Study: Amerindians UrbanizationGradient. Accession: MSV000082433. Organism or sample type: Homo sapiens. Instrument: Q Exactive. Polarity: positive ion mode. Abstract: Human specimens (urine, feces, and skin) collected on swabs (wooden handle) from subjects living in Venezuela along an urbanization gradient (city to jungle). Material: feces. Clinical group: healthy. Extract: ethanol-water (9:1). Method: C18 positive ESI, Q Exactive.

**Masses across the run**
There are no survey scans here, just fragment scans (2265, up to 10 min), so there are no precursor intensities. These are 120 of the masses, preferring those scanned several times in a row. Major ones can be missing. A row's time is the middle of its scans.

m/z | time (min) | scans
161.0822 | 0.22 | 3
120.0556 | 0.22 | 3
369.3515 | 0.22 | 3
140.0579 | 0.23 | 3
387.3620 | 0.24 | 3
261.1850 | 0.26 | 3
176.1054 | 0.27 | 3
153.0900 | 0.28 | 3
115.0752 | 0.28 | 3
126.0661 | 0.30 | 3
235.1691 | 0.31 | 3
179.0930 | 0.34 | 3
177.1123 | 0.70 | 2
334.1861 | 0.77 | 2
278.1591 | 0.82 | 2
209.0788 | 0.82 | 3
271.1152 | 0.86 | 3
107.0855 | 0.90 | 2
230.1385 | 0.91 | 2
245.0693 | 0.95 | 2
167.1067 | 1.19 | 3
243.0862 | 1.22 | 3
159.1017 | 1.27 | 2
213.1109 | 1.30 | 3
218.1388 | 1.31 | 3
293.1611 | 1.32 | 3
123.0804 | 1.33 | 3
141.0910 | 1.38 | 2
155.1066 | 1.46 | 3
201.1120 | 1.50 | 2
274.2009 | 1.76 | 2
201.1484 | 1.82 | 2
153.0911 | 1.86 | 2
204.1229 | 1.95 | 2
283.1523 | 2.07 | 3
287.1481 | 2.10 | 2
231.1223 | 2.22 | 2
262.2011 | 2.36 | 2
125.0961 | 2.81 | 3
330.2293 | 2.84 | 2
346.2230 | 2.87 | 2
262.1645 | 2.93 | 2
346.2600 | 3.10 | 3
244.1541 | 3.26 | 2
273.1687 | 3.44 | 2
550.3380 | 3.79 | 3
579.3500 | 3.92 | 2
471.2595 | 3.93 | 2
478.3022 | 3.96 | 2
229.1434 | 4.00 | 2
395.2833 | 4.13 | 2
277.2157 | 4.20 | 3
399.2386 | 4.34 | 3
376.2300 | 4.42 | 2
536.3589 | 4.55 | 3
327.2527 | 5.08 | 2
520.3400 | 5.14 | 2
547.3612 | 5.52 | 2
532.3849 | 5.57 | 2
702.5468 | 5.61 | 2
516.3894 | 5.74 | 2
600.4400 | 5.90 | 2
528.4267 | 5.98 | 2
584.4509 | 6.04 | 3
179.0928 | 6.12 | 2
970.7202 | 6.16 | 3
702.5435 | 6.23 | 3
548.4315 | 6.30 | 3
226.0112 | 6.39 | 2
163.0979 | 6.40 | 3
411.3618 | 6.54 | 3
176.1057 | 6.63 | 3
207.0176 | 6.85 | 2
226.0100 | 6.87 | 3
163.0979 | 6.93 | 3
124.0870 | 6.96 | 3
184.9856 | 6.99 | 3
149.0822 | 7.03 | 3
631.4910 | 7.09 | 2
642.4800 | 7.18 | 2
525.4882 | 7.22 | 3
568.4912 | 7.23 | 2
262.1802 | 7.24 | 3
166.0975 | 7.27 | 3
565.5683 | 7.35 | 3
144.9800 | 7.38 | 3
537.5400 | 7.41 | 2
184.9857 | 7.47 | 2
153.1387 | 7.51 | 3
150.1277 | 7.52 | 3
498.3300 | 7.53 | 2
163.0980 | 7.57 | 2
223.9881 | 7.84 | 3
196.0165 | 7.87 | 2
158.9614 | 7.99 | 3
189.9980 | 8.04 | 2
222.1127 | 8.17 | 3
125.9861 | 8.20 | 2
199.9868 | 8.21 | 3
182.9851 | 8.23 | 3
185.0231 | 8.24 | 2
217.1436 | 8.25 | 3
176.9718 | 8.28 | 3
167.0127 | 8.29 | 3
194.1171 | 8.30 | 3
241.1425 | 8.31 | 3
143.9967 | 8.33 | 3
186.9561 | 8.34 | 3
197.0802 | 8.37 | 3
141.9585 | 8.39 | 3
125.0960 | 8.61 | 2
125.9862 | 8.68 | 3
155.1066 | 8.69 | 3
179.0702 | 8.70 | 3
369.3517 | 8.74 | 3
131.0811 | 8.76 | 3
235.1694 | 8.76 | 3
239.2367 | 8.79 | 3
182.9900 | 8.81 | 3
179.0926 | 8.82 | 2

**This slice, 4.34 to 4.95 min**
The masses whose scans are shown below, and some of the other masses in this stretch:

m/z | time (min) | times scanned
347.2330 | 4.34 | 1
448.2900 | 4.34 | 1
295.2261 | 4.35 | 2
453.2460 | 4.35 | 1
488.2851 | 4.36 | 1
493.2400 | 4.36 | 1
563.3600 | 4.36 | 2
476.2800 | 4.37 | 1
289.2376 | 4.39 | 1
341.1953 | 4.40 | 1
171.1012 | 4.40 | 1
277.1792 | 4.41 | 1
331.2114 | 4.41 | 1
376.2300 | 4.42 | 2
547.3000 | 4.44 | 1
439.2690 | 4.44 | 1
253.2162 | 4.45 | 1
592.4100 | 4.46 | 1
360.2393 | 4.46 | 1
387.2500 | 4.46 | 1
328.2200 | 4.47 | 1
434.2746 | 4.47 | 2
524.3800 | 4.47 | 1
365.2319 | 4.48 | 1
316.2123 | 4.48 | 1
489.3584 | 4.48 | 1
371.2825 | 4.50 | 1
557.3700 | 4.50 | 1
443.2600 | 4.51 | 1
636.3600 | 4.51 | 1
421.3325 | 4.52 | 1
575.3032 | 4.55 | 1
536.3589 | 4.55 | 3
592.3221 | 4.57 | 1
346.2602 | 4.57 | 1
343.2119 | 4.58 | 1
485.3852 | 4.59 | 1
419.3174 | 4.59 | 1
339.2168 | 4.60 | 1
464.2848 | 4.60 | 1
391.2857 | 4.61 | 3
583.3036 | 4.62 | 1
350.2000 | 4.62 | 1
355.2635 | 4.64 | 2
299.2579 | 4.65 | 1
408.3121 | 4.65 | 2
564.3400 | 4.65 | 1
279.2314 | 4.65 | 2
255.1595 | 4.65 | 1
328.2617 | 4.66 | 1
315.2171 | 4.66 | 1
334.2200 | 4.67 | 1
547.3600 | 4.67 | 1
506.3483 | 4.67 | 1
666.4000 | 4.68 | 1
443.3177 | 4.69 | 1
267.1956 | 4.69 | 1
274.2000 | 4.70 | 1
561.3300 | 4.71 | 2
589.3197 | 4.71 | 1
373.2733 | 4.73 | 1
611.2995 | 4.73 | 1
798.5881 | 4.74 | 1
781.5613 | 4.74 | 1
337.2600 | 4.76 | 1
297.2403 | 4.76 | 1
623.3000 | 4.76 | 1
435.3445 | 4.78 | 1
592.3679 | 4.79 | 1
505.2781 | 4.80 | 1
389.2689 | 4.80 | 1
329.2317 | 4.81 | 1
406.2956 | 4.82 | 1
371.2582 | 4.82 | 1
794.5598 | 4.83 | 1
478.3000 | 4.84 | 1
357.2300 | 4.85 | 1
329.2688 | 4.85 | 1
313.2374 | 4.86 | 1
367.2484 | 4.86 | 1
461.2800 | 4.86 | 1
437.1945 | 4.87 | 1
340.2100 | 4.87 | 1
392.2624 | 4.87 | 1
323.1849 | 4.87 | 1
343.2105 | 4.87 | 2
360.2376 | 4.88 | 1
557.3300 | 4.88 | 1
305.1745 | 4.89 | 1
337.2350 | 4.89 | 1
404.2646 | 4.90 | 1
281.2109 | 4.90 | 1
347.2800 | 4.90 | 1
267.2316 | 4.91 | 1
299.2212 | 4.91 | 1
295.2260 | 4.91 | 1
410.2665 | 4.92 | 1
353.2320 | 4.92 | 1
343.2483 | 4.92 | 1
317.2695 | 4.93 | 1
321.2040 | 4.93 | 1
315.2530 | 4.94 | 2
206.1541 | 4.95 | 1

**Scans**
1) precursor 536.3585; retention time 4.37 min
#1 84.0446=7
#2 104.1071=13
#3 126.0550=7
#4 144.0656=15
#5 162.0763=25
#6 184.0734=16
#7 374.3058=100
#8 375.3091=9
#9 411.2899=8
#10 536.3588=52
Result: Formula only (level 4): C30H49NO7, [M+H]+.
Fragment ions: 536.3588 C30H50NO7+ (precursor) | 411.2899 C27H39O3+ | 374.3058 C24H40NO2+ (loss of C6H10O5) | 162.0763 C6H12NO4+ | 144.0656 C6H10NO3+ | 126.0550 C6H8NO2+ | 104.1071 C5H14NO+ | 84.0446 C4H6NO+

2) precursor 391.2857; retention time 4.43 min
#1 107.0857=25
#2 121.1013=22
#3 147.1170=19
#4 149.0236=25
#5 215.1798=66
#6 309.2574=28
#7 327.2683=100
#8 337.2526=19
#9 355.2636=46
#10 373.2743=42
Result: Level 3: C24H38O4 | [M+H]+ | 12-Ketolithocholic acid or isomer | C1CC2C(CC(=O)C3(C)C(C(C)CCC(=O)O)CCC23)C2(C)CCC(O)CC12.
Fragment ions: 373.2743 C24H37O3+ (loss of H2O) | 355.2636 C24H35O2+ (loss of 2 H2O) | 337.2526 C24H33O+ (loss of 3 H2O) | 327.2683 C23H35O+ (loss of CH2O2 + H2O) | 309.2574 C23H33+ | 215.1798 C16H23+ (loss of C8H16O4) | 147.1170 C11H15+ | 107.0857 C8H11+

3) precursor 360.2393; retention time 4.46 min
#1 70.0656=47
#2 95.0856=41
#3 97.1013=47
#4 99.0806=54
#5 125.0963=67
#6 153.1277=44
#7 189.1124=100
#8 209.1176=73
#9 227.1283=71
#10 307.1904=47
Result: The ion is C18H34NO6+. Estimated probability 0.98.
Fragment ions: 307.1904 C18H27O4+ (loss of 2 H2O + NH3) | 227.1283 C12H19O4+ (loss of C6H15NO2) | 189.1124 C9H17O4+ (loss of C9H17NO2) | 153.1277 C10H17O+ | 99.0806 C6H11O+ | 97.1013 C7H13+ | 95.0856 C7H11+

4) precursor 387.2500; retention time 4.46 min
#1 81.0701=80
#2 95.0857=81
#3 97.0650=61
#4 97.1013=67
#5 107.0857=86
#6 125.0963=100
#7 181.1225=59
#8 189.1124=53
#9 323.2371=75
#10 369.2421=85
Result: Ion formula probably C22H36NaO4+. Estimated probability 0.59.
Fragment ions: 369.2421 C22H34NaO3+ (loss of H2O) | 189.1124 C9H17O4+ (loss of C13H19Na) | 181.1225 C11H17O2+ | 107.0857 C8H11+ | 97.1013 C7H13+ | 97.0650 C6H9O+ | 95.0857 C7H11+ | 81.0701 C6H9+

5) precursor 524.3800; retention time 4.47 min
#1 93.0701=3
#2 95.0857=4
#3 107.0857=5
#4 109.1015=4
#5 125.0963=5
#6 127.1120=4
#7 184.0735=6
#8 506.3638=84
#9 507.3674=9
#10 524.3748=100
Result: By mass alone: 107.0857 C8H11+.

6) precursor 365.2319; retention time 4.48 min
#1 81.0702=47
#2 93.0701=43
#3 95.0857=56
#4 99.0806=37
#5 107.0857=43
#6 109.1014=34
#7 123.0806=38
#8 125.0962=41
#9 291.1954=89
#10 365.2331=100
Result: The ion is C21H33O5+. A better scan would help confirm this. Estimated probability 0.90.
Fragment ions: 365.2331 C21H33O5+ (precursor) | 291.1954 C18H27O3+ (loss of C3H6O2) | 109.1014 C8H13+ | 107.0857 C8H11+ | 99.0806 C6H11O+ | 95.0857 C7H11+ | 93.0701 C7H9+ | 81.0702 C6H9+

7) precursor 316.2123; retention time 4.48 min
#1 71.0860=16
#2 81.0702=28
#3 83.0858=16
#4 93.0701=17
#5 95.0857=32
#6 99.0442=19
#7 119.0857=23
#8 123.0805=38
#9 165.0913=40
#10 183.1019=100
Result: The ion is C16H30NO5+. Estimated probability 0.97.
Fragment ions: 183.1019 C10H15O3+ (loss of C6H15NO2) | 165.0913 C10H13O2+ | 119.0857 C9H11+ | 99.0442 C5H7O2+ | 95.0857 C7H11+ | 93.0701 C7H9+ | 83.0858 C6H11+ | 81.0702 C6H9+ | 71.0860 C5H11+

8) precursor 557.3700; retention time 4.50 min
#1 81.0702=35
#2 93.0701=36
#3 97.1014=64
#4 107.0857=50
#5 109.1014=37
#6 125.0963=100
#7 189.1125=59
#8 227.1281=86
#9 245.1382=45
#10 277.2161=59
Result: By mass alone: 109.1014 C8H13+, 107.0857 C8H11+, 97.1014 C7H13+, 93.0701 C7H9+, 81.0702 C6H9+. Tentative formulas, best first: C30H53O9+ 0.44.

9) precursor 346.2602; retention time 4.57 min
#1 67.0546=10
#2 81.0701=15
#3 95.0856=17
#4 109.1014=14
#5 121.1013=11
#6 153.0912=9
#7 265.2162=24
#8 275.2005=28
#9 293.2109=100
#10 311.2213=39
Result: Ion C18H36NO5+, likely [M+NH4]+ of C18H32O5; structure open. Estimated probability 0.98. Likely class: Fatty Acyls.
Fragment ions: 311.2213 C18H31O4+ (loss of H2O + NH3) | 293.2109 C18H29O3+ (loss of 2 H2O + NH3) | 275.2005 C18H27O2+ | 265.2162 C17H29O2+ | 153.0912 C9H13O2+ | 109.1014 C8H13+ | 95.0856 C7H11+ | 81.0701 C6H9+ | 67.0546 C5H7+

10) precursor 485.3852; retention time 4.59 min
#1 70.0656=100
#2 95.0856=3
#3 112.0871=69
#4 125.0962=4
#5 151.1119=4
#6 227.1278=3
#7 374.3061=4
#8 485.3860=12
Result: By mass alone: 112.0871 C5H10N3+, 70.0656 C4H8N+. Tentative formulas, best first: C29H49N4O2+ 0.24.

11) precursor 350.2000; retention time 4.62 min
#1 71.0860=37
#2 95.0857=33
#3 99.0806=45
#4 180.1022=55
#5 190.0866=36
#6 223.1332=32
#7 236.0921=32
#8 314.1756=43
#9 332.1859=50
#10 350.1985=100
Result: By mass alone: 99.0806 C6H11O+, 95.0857 C7H11+, 71.0860 C5H11+.

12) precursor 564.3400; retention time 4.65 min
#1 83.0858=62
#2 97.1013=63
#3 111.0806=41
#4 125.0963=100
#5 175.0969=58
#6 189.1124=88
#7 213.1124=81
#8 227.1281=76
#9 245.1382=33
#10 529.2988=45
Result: Ion formula probably C27H50NO11+.
Fragment ions: 529.2988 C27H45O10+ (loss of H2O + NH3) | 245.1382 C12H21O5+ | 227.1281 C12H19O4+ | 213.1124 C11H17O4+ | 189.1124 C9H17O4+ | 175.0969 C8H15O4+ | 111.0806 C7H11O+ | 97.1013 C7H13+ | 83.0858 C6H11+

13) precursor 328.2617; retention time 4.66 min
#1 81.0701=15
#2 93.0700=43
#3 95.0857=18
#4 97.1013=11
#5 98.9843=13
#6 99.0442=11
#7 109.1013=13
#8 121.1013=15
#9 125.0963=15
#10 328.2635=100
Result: By mass alone: 109.1013 C8H13+, 99.0442 C5H7O2+, 97.1013 C7H13+, 95.0857 C7H11+, 93.0700 C7H9+, 81.0701 C6H9+.

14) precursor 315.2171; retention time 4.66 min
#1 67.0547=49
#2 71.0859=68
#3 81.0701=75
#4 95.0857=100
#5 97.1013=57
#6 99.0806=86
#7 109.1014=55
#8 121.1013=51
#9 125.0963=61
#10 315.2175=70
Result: Ion C17H31O5+, likely [M+H]+ of C17H30O5; structure open. Estimated probability 0.78.
Fragment ions: 315.2175 C17H31O5+ (precursor) | 109.1014 C8H13+ | 99.0806 C6H11O+ | 97.1013 C7H13+ | 95.0857 C7H11+ | 81.0701 C6H9+ | 71.0859 C5H11+ | 67.0547 C5H7+

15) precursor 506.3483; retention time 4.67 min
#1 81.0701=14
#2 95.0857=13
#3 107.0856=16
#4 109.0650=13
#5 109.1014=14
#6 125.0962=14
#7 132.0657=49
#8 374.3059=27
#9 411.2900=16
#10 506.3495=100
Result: Mass differences fit C5H8O4 to 374.3059. Tentative formulas, best first: C29H48NO6+ 0.87. Under C29H48NO6+: fragments: 411.2900 C27H39O3+, 374.3059 C24H40NO2+, 132.0657 C5H10NO3+, 109.1014 C8H13+, 109.0650 C7H9O+, 107.0856 C8H11+, 95.0857 C7H11+, 81.0701 C6H9+. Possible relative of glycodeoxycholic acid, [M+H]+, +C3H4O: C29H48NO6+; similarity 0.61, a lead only.

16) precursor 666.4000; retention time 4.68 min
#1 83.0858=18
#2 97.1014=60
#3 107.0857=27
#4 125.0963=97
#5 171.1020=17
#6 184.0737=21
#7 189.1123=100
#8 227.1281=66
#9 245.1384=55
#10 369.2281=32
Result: By mass alone: 171.1020 C9H15O3+, 107.0857 C8H11+, 97.1014 C7H13+, 83.0858 C6H11+. Tentative formulas, best first: C39H56NO8+ 0.45.

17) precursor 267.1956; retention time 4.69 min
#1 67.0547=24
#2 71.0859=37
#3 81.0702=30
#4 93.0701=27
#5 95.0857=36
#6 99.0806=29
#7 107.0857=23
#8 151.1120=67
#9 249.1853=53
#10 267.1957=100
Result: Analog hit: FA 18:3;O | [M+H]+ | delta -28.0313 | -C2H4. That gives C16H26O3 ([M+H]+). Treat the relationship as a lead only.
Fragment ions: 267.1957 C16H27O3+ (precursor) | 249.1853 C16H25O2+ (loss of H2O) | 151.1120 C10H15O+ (loss of C6H12O2) | 107.0857 C8H11+ (loss of C8H16O3) | 99.0806 C6H11O+ (loss of C10H16O2) | 95.0857 C7H11+ (loss of C9H16O3) | 93.0701 C7H9+ (loss of C9H18O3) | 81.0702 C6H9+ (loss of C10H18O3) | 71.0859 C5H11+ (loss of C11H16O3) | 67.0547 C5H7+

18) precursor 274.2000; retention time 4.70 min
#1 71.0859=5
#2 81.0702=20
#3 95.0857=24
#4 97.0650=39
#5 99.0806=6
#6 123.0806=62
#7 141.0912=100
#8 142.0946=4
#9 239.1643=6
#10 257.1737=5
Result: Ion C14H28NO4+, likely [M+NH4]+ of C14H24O4; structure open. Estimated probability 0.99.
Fragment ions: 239.1643 C14H23O3+ (loss of H2O + NH3) | 141.0912 C8H13O2+ (loss of C6H15NO2) | 99.0806 C6H11O+ (loss of C8H17NO3) | 97.0650 C6H9O+ (loss of C8H19NO3) | 95.0857 C7H11+ (loss of C7H17NO4) | 81.0702 C6H9+ (loss of C8H19NO4) | 71.0859 C5H11+

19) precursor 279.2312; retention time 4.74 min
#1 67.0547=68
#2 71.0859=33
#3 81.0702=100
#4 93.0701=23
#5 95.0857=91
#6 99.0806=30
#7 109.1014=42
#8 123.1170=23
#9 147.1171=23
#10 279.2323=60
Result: The ion is C18H31O2+. Estimated probability 1.00. Likely class: Fatty Acyls.
Fragment ions: 279.2323 C18H31O2+ (precursor) | 147.1171 C11H15+ (loss of C7H16O2) | 123.1170 C9H15+ (loss of C9H16O2) | 109.1014 C8H13+ (loss of C10H18O2) | 99.0806 C6H11O+ (loss of C12H20O) | 95.0857 C7H11+ (loss of C11H20O2) | 93.0701 C7H9+ (loss of C11H22O2) | 81.0702 C6H9+ (loss of C12H22O2) | 71.0859 C5H11+ | 67.0547 C5H7+

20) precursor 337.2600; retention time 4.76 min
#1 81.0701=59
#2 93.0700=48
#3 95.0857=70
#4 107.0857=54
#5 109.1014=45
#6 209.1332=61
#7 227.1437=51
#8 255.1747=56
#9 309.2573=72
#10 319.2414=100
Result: By mass alone: 109.1014 C8H13+, 107.0857 C8H11+, 95.0857 C7H11+, 93.0700 C7H9+, 81.0701 C6H9+.

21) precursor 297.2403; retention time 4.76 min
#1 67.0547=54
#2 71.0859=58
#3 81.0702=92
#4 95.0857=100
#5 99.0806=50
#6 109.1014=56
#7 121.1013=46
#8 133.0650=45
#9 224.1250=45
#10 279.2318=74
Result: The ion is C18H33O3+. Estimated probability 1.00.
Fragment ions: 279.2318 C18H31O2+ (loss of H2O) | 133.0650 C9H9O+ | 109.1014 C8H13+ (loss of C10H20O3) | 99.0806 C6H11O+ (loss of C12H22O2) | 95.0857 C7H11+ | 81.0702 C6H9+ | 71.0859 C5H11+ | 67.0547 C5H7+

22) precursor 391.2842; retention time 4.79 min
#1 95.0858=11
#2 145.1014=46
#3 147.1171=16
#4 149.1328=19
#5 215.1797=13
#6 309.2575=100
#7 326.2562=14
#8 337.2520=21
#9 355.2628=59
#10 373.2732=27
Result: Level 2: 12-Ketolithocholic acid | C24H38O4 | [M+H]+ | OC(=O)CCC(C)C1CCC2C3CCC4CC(O)CCC4(C)C3CC(=O)C12C No standard was run, so an isomer is possible. Compound class: Lipids and lipid-like molecules / Steroids and steroid derivatives.
Fragment ions: 373.2732 C24H37O3+ (loss of H2O) | 355.2628 C24H35O2+ (loss of 2 H2O) | 337.2520 C24H33O+ (loss of 3 H2O) | 309.2575 C23H33+ | 215.1797 C16H23+ (loss of C8H16O4) | 149.1328 C11H17+ | 147.1171 C11H15+ | 145.1014 C11H13+ | 95.0858 C7H11+

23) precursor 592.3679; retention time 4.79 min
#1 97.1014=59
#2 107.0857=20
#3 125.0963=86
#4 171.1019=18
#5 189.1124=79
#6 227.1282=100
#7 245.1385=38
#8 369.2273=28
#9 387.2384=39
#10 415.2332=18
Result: Ion C29H54NO11+, likely [M+NH4]+ of C29H50O11; structure open. Estimated probability 0.99.
Fragment ions: 415.2332 C21H35O8+ (loss of C8H19NO3) | 387.2384 C20H35O7+ | 369.2273 C20H33O6+ | 245.1385 C12H21O5+ | 227.1282 C12H19O4+ | 189.1124 C9H17O4+ | 171.1019 C9H15O3+ | 107.0857 C8H11+ | 97.1014 C7H13+

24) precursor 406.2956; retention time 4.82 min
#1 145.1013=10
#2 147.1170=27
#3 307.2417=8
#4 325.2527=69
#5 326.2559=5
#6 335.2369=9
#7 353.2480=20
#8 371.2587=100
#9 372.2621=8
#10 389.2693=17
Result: The ion is C24H40NO4+. Estimated probability 1.00. Likely class: Steroids and steroid derivatives.
Fragment ions: 389.2693 C24H37O4+ (loss of NH3) | 371.2587 C24H35O3+ (loss of H2O + NH3) | 353.2480 C24H33O2+ (loss of 2 H2O + NH3) | 335.2369 C24H31O+ | 325.2527 C23H33O+ | 307.2417 C23H31+ | 147.1170 C11H15+ | 145.1013 C11H13+

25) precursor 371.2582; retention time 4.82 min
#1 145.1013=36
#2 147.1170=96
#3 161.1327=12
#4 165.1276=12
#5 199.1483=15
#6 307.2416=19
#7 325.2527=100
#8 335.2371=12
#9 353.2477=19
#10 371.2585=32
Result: The ion is C24H35O3+. Estimated probability 1.00. Likely class: Steroids and steroid derivatives.
Fragment ions: 371.2585 C24H35O3+ (precursor) | 353.2477 C24H33O2+ (loss of H2O) | 335.2371 C24H31O+ (loss of 2 H2O) | 325.2527 C23H33O+ (loss of CH2O2) | 307.2416 C23H31+ (loss of CH2O2 + H2O) | 199.1483 C15H19+ (loss of C9H16O3) | 165.1276 C11H17O+ | 161.1327 C12H17+ | 147.1170 C11H15+ | 145.1013 C11H13+

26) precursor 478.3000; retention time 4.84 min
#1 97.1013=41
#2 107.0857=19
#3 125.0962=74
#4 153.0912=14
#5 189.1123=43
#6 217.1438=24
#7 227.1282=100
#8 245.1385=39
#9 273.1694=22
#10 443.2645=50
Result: Ion C23H44NO9+, likely [M+NH4]+ of C23H40O9; structure open. Estimated probability 0.99.
Candidates for C23H40O9 [M+NH4]+, with the chance of each: CCOC(=O)CCCCCCCC(=O)OCC(O)COC(=O)CCCCCCCC(=O)O (in silico), p=8% | CCOC(=O)CCCCCCCC(=O)OCC(CO)OC(=O)CCCCCCCC(=O)O (in silico), p=6% | CCOC(=O)CCCCCCCC(=O)OC(CO)COC(=O)CCCCCCCC(=O)O (in silico), p=3% | something else, p=83%
Fragment ions: 443.2645 C23H39O8+ (loss of H2O + NH3) | 273.1694 C14H25O5+ | 245.1385 C12H21O5+ | 227.1282 C12H19O4+ | 217.1438 C11H21O4+ | 189.1123 C9H17O4+ | 153.0912 C9H13O2+ | 107.0857 C8H11+ | 97.1013 C7H13+

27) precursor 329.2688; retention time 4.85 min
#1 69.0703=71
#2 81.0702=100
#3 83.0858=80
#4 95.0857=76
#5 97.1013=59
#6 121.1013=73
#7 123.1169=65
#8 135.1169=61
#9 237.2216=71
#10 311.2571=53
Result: The ion is C19H37O4+. Estimated probability 1.00. Likely class: Glycerolipids.
Fragment ions: 311.2571 C19H35O3+ (loss of H2O) | 237.2216 C16H29O+ (loss of C3H8O3) | 135.1169 C10H15+ | 123.1169 C9H15+ | 97.1013 C7H13+ | 95.0857 C7H11+ | 83.0858 C6H11+ | 81.0702 C6H9+ | 69.0703 C5H9+

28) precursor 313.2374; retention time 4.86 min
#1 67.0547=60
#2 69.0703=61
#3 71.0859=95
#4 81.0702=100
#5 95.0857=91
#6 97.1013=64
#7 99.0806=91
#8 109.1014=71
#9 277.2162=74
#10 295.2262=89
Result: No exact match. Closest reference: FA 18:3;O ([M+H]+ 295.2268), shifted by +18.0106 (+H2O). Ion formula C18H33O4+. Probably water added: a hydrated form, or a less dehydrated ion of the same compound; the site is not known. Treat the relationship as a lead only.
Fragment ions: 295.2262 C18H31O3+ (loss of H2O) | 277.2162 C18H29O2+ (loss of 2 H2O) | 109.1014 C8H13+ | 99.0806 C6H11O+ | 97.1013 C7H13+ | 95.0857 C7H11+ | 81.0702 C6H9+ | 71.0859 C5H11+ | 69.0703 C5H9+ | 67.0547 C5H7+

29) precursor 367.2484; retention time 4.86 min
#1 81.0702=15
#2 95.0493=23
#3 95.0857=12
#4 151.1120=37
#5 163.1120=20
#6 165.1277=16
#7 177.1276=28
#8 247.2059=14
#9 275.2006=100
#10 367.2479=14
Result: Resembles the [M+H-H2O]+ spectrum of FA 18:2;O3 (m/z 311.2217); the precursor differs by +C3H4O. That gives C21H35O5+. Treat the relationship as a lead only.
Fragment ions: 367.2479 C21H35O5+ (precursor) | 275.2006 C18H27O2+ (loss of C3H8O3) | 177.1276 C12H17O+ (loss of C9H18O4) | 165.1277 C11H17O+ | 163.1120 C11H15O+ | 151.1120 C10H15O+ | 95.0857 C7H11+ | 95.0493 C6H7O+ | 81.0702 C6H9+

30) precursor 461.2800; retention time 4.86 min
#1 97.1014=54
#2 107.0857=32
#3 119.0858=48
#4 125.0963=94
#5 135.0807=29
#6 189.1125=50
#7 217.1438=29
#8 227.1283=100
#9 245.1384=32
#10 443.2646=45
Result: By mass alone: 135.0807 C9H11O+, 119.0858 C9H11+, 107.0857 C8H11+, 97.1014 C7H13+.

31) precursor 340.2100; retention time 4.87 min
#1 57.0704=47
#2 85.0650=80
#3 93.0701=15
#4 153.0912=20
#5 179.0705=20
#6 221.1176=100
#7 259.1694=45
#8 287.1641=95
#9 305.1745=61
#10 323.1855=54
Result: Ion C18H30NO5+, likely [M+NH4]+ of C18H26O5; structure open. Estimated probability 0.98.
Fragment ions: 323.1855 C18H27O5+ (loss of NH3) | 305.1745 C18H25O4+ (loss of H2O + NH3) | 287.1641 C18H23O3+ (loss of 2 H2O + NH3) | 259.1694 C17H23O2+ | 221.1176 C13H17O3+ (loss of C5H13NO2) | 179.0705 C10H11O3+ (loss of C8H19NO2) | 153.0912 C9H13O2+ (loss of C9H17NO3) | 93.0701 C7H9+ | 85.0650 C5H9O+ | 57.0704 C4H9+

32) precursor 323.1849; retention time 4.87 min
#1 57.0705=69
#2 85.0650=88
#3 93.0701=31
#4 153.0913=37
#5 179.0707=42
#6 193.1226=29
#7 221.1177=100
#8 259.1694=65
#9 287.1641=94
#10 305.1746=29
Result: The ion is C18H27O5+. Another ion of the same compound would help confirm this. Estimated probability 0.97.
Fragment ions: 305.1746 C18H25O4+ (loss of H2O) | 287.1641 C18H23O3+ (loss of 2 H2O) | 259.1694 C17H23O2+ (loss of CH2O2 + H2O) | 221.1177 C13H17O3+ (loss of C5H10O2) | 193.1226 C12H17O2+ (loss of C6H10O3) | 179.0707 C10H11O3+ (loss of C8H16O2) | 153.0913 C9H13O2+ (loss of C9H14O3) | 93.0701 C7H9+ | 85.0650 C5H9O+ | 57.0705 C4H9+

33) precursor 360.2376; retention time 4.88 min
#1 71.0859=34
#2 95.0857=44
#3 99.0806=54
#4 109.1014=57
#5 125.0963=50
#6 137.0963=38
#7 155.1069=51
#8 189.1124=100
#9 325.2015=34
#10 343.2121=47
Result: Ion C18H34NO6+, likely [M+NH4]+ of C18H30O6; structure open. Estimated probability 0.94.
Fragment ions: 343.2121 C18H31O6+ (loss of NH3) | 325.2015 C18H29O5+ (loss of H2O + NH3) | 189.1124 C9H17O4+ (loss of C9H17NO2) | 155.1069 C9H15O2+ | 137.0963 C9H13O+ | 109.1014 C8H13+ | 99.0806 C6H11O+ | 95.0857 C7H11+ | 71.0859 C5H11+

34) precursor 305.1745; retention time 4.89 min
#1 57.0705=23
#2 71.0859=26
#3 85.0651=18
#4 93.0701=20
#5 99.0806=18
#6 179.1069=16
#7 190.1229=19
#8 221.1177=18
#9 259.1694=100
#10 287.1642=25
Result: Ion formula probably C18H25O4+. Estimated probability 0.56.
Fragment ions: 287.1642 C18H23O3+ (loss of H2O) | 259.1694 C17H23O2+ (loss of CH2O2) | 221.1177 C13H17O3+ (loss of C5H8O) | 179.1069 C11H15O2+ (loss of C7H10O2) | 99.0806 C6H11O+ | 93.0701 C7H9+ | 85.0651 C5H9O+ | 71.0859 C5H11+ | 57.0705 C4H9+

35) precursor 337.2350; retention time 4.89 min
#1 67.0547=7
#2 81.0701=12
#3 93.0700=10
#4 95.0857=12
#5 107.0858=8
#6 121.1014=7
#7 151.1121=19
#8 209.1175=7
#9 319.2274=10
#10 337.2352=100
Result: Ion C18H34NaO4+, likely [M+Na]+ of C18H34O4; structure open. A better scan would help confirm this. Estimated probability 0.87.
Fragment ions: 337.2352 C18H34NaO4+ (precursor) | 151.1121 C10H15O+ | 107.0858 C8H11+ | 95.0857 C7H11+ | 93.0700 C7H9+ | 81.0701 C6H9+ | 67.0547 C5H7+

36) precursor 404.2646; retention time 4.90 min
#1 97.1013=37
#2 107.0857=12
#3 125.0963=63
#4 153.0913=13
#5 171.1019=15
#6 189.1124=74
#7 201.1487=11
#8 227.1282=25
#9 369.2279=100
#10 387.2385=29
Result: Ion C20H38NO7+, likely [M+NH4]+ of C20H34O7; structure open. Estimated probability 0.96.
Fragment ions: 387.2385 C20H35O7+ (loss of NH3) | 369.2279 C20H33O6+ (loss of H2O + NH3) | 227.1282 C12H19O4+ (loss of C8H19NO3) | 201.1487 C11H21O3+ | 189.1124 C9H17O4+ | 171.1019 C9H15O3+ | 153.0913 C9H13O2+ | 107.0857 C8H11+ | 97.1013 C7H13+

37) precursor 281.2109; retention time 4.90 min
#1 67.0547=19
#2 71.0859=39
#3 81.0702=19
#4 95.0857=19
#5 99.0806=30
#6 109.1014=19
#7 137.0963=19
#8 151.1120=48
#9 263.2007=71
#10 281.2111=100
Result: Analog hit: FA 18:2;O3 | [M+H-2H2O]+ | delta -12.0000 | -C. That gives C17H29O3+. The scaffold is a hypothesis.
Fragment ions: 281.2111 C17H29O3+ (precursor) | 263.2007 C17H27O2+ (loss of H2O) | 151.1120 C10H15O+ (loss of C7H14O2) | 137.0963 C9H13O+ (loss of C8H16O2) | 109.1014 C8H13+ (loss of C9H16O3) | 95.0857 C7H11+ (loss of C10H18O3) | 81.0702 C6H9+ | 71.0859 C5H11+ | 67.0547 C5H7+

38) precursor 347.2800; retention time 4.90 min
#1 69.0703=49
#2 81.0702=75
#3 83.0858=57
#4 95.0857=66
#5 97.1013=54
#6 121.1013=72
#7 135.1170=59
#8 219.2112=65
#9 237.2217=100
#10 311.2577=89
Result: Likely the lipid MG 16:0;O (C19H38O5, [M+H]+). Estimated probability 0.86.
Fragment ions: 311.2577 C19H35O3+ (loss of 2 H2O) | 237.2217 C16H29O+ | 219.2112 C16H27+ | 135.1170 C10H15+ | 97.1013 C7H13+ | 95.0857 C7H11+ | 83.0858 C6H11+ | 81.0702 C6H9+ | 69.0703 C5H9+

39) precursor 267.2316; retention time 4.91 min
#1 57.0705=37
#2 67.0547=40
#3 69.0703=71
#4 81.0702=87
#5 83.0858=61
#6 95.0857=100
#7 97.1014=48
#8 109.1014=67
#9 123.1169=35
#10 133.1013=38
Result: The ion is C17H31O2+. Estimated probability 1.00.
Fragment ions: 123.1169 C9H15+ (loss of C8H16O2) | 109.1014 C8H13+ (loss of C9H18O2) | 97.1014 C7H13+ (loss of C10H18O2) | 95.0857 C7H11+ (loss of C10H20O2) | 83.0858 C6H11+ (loss of C11H20O2) | 81.0702 C6H9+ (loss of C11H22O2) | 69.0703 C5H9+ (loss of C12H22O2) | 67.0547 C5H7+ | 57.0705 C4H9+

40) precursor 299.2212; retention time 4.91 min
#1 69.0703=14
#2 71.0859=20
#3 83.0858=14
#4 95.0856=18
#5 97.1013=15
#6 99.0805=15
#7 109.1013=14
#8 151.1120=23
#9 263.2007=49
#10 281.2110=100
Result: Ion C17H31O4+, likely [M+H]+ of C17H30O4; structure open. Estimated probability 0.86.
Fragment ions: 281.2110 C17H29O3+ (loss of H2O) | 263.2007 C17H27O2+ (loss of 2 H2O) | 151.1120 C10H15O+ (loss of C7H16O3) | 109.1013 C8H13+ (loss of C9H18O4) | 99.0805 C6H11O+ | 97.1013 C7H13+ | 95.0856 C7H11+ | 83.0858 C6H11+ | 71.0859 C5H11+ | 69.0703 C5H9+

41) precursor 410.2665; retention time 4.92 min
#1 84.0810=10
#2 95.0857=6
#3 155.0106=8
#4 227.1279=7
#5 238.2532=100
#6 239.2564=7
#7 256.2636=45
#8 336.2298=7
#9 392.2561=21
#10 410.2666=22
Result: Lipid LPE O-14:1 (C19H40NO6P, [M+H]+); chains and positions are not fixed. Estimated probability 0.92.
Fragment ions: 410.2666 C19H41NO6P+ (precursor) | 392.2561 C19H39NO5P+ (loss of H2O) | 336.2298 C16H35NO4P+ (loss of C3H6O2) | 256.2636 C16H34NO+ (loss of C3H7O5P) | 238.2532 C16H32N+ (loss of C3H9O6P) | 155.0106 C3H8O5P+ | 95.0857 C7H11+ | 84.0810 C5H10N+

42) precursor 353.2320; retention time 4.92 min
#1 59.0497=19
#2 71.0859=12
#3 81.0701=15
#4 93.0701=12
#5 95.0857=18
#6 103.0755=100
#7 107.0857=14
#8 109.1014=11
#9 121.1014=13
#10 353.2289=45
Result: The ion is C20H33O5+. Estimated probability 1.00.
Fragment ions: 353.2289 C20H33O5+ (precursor) | 109.1014 C8H13+ | 107.0857 C8H11+ | 103.0755 C5H11O2+ | 95.0857 C7H11+ | 93.0701 C7H9+ | 81.0701 C6H9+ | 71.0859 C5H11+ | 59.0497 C3H7O+

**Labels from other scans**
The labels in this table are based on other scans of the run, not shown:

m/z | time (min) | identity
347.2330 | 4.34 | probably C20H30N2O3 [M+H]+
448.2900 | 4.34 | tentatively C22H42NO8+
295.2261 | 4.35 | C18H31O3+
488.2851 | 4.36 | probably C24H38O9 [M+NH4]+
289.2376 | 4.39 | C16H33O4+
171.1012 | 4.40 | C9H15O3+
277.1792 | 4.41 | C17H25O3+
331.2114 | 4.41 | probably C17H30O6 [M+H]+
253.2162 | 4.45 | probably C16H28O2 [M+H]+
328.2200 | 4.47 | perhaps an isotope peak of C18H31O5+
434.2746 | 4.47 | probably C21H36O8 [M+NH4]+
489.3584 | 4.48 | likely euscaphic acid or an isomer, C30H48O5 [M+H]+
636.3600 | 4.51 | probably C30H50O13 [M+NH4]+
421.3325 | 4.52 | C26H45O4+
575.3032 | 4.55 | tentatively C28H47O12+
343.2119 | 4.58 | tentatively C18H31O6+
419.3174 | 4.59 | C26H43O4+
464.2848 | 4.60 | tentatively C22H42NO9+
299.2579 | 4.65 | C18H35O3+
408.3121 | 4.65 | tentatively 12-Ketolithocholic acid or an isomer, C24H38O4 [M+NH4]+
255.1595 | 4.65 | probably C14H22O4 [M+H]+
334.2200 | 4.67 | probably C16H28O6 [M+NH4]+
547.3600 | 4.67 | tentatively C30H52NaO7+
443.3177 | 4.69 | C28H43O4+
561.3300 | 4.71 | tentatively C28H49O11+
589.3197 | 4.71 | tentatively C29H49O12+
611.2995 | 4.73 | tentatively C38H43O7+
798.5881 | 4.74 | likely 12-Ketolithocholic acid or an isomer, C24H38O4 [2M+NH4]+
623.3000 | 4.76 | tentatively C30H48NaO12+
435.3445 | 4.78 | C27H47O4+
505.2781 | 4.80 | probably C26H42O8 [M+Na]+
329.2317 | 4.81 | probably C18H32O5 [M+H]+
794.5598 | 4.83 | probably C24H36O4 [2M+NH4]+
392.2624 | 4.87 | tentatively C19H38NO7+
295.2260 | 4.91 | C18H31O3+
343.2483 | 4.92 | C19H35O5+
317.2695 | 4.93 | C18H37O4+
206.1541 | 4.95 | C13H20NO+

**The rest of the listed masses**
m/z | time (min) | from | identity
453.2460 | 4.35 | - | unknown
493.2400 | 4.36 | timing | probably [M+Na]+ of the molecule that gives 488.2851 (C24H38O9)
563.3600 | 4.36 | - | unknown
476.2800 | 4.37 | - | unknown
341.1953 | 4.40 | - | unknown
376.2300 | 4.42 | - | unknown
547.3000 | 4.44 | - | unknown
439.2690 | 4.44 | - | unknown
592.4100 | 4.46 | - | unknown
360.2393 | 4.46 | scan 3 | C18H34NO6+
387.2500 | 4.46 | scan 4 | tentatively C22H36NaO4+
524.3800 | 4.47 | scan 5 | unknown
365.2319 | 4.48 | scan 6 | probably C21H33O5+
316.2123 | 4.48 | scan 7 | C16H30NO5+
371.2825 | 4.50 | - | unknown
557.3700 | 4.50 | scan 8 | unknown
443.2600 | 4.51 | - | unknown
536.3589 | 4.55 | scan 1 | probably C30H49NO7 [M+H]+
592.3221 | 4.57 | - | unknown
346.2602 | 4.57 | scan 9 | probably C18H32O5 [M+NH4]+
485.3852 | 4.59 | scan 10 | unknown
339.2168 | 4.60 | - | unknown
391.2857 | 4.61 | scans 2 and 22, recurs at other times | putatively 12-Ketolithocholic acid, C24H38O4 [M+H]+ (perhaps background, or a peak's tail)
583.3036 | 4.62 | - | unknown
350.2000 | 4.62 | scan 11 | unknown
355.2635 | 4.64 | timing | probably [M+H-2H2O]+ of the molecule that gives 408.3121 (tentatively 12-Ketolithocholic acid or an isomer)
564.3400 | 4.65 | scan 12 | tentatively C27H50NO11+
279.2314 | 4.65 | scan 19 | C18H31O2+
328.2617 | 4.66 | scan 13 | unknown
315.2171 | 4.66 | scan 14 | probably C17H30O5 [M+H]+
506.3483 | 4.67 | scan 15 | unknown
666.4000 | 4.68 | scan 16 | unknown
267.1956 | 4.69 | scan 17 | probably C16H26O3 [M+H]+
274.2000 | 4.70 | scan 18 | probably C14H24O4 [M+NH4]+
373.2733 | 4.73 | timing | probably [M+H-H2O]+ of the molecule that gives 798.5881 (likely 12-Ketolithocholic acid or an isomer)
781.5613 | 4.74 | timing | probably [2M+H]+ of the molecule that gives 798.5881 (likely 12-Ketolithocholic acid or an isomer)
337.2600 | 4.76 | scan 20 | unknown
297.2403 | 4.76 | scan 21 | C18H33O3+
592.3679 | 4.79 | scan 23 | probably C29H50O11 [M+NH4]+
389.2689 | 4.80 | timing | probably [M+H]+ of the molecule that gives 794.5598 (C24H36O4)
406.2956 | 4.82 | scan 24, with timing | probably [M+NH4]+ of the molecule that gives 794.5598 (C24H36O4)
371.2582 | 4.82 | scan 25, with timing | probably [M+H-H2O]+ of the molecule that gives 794.5598 (C24H36O4)
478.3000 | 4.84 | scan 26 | probably C23H40O9 [M+NH4]+
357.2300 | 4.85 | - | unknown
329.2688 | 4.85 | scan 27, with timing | probably [M+H-H2O]+ of the molecule that gives 347.2800 (likely MG 16:0;O)
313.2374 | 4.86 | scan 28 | C18H33O4+
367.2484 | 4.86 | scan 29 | C21H35O5+
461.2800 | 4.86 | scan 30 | unknown
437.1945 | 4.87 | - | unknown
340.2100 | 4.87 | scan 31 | probably C18H26O5 [M+NH4]+
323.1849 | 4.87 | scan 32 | probably C18H27O5+
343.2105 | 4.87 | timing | probably [M+H]+ of the molecule that gives 360.2376 (C18H30O6)
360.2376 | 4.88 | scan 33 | probably C18H30O6 [M+NH4]+
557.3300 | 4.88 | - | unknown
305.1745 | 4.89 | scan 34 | tentatively C18H25O4+
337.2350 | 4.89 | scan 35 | probably C18H34O4 [M+Na]+
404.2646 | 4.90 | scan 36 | probably C20H34O7 [M+NH4]+
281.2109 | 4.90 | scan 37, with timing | probably [M+H-H2O]+ of the molecule that gives 299.2212 (C17H30O4)
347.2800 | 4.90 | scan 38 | likely MG 16:0;O, C19H38O5 [M+H]+
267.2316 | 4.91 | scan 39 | C17H31O2+
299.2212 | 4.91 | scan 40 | probably C17H30O4 [M+H]+
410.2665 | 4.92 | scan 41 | LPE O-14:1, C19H40NO6P [M+H]+
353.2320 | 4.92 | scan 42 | C20H33O5+
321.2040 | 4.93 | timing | probably [M+Na]+ of the molecule that gives 299.2212 (C17H30O4)
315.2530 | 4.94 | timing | probably [M+H]+ of the molecule that gives 337.2350 (C18H34O4)

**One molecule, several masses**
- At 4.36 min, 2 masses probably come from one molecule, C24H38O9: 488.2851 [M+NH4]+ and 493.2400 [M+Na]+.
- At 4.65 min, 2 masses probably come from one molecule, tentatively 12-Ketolithocholic acid or an isomer (C24H38O4): 408.3121 [M+NH4]+ and 355.2635 [M+H-2H2O]+.
- At 4.74 min, 3 masses probably come from one molecule, likely 12-Ketolithocholic acid or an isomer (C24H38O4): 798.5881 [2M+NH4]+, 373.2733 [M+H-H2O]+ and 781.5613 [2M+H]+.
- At 4.83 min, 4 masses probably come from one molecule, C24H36O4: 794.5598 [2M+NH4]+, 389.2689 [M+H]+, 406.2956 [M+NH4]+ and 371.2582 [M+H-H2O]+.
- At 4.88 min, 2 masses probably come from one molecule, C18H30O6: 360.2376 [M+NH4]+ and 343.2105 [M+H]+.
- At 4.89 min, 2 masses probably come from one molecule, C18H34O4: 337.2350 [M+Na]+ and 315.2530 [M+H]+.
- At 4.90 min, 2 masses probably come from one molecule, likely MG 16:0;O (C19H38O5): 347.2800 [M+H]+ and 329.2688 [M+H-H2O]+.
- At 4.91 min, 3 masses probably come from one molecule, C17H30O4: 299.2212 [M+H]+, 321.2040 [M+Na]+ and 281.2109 [M+H-H2O]+.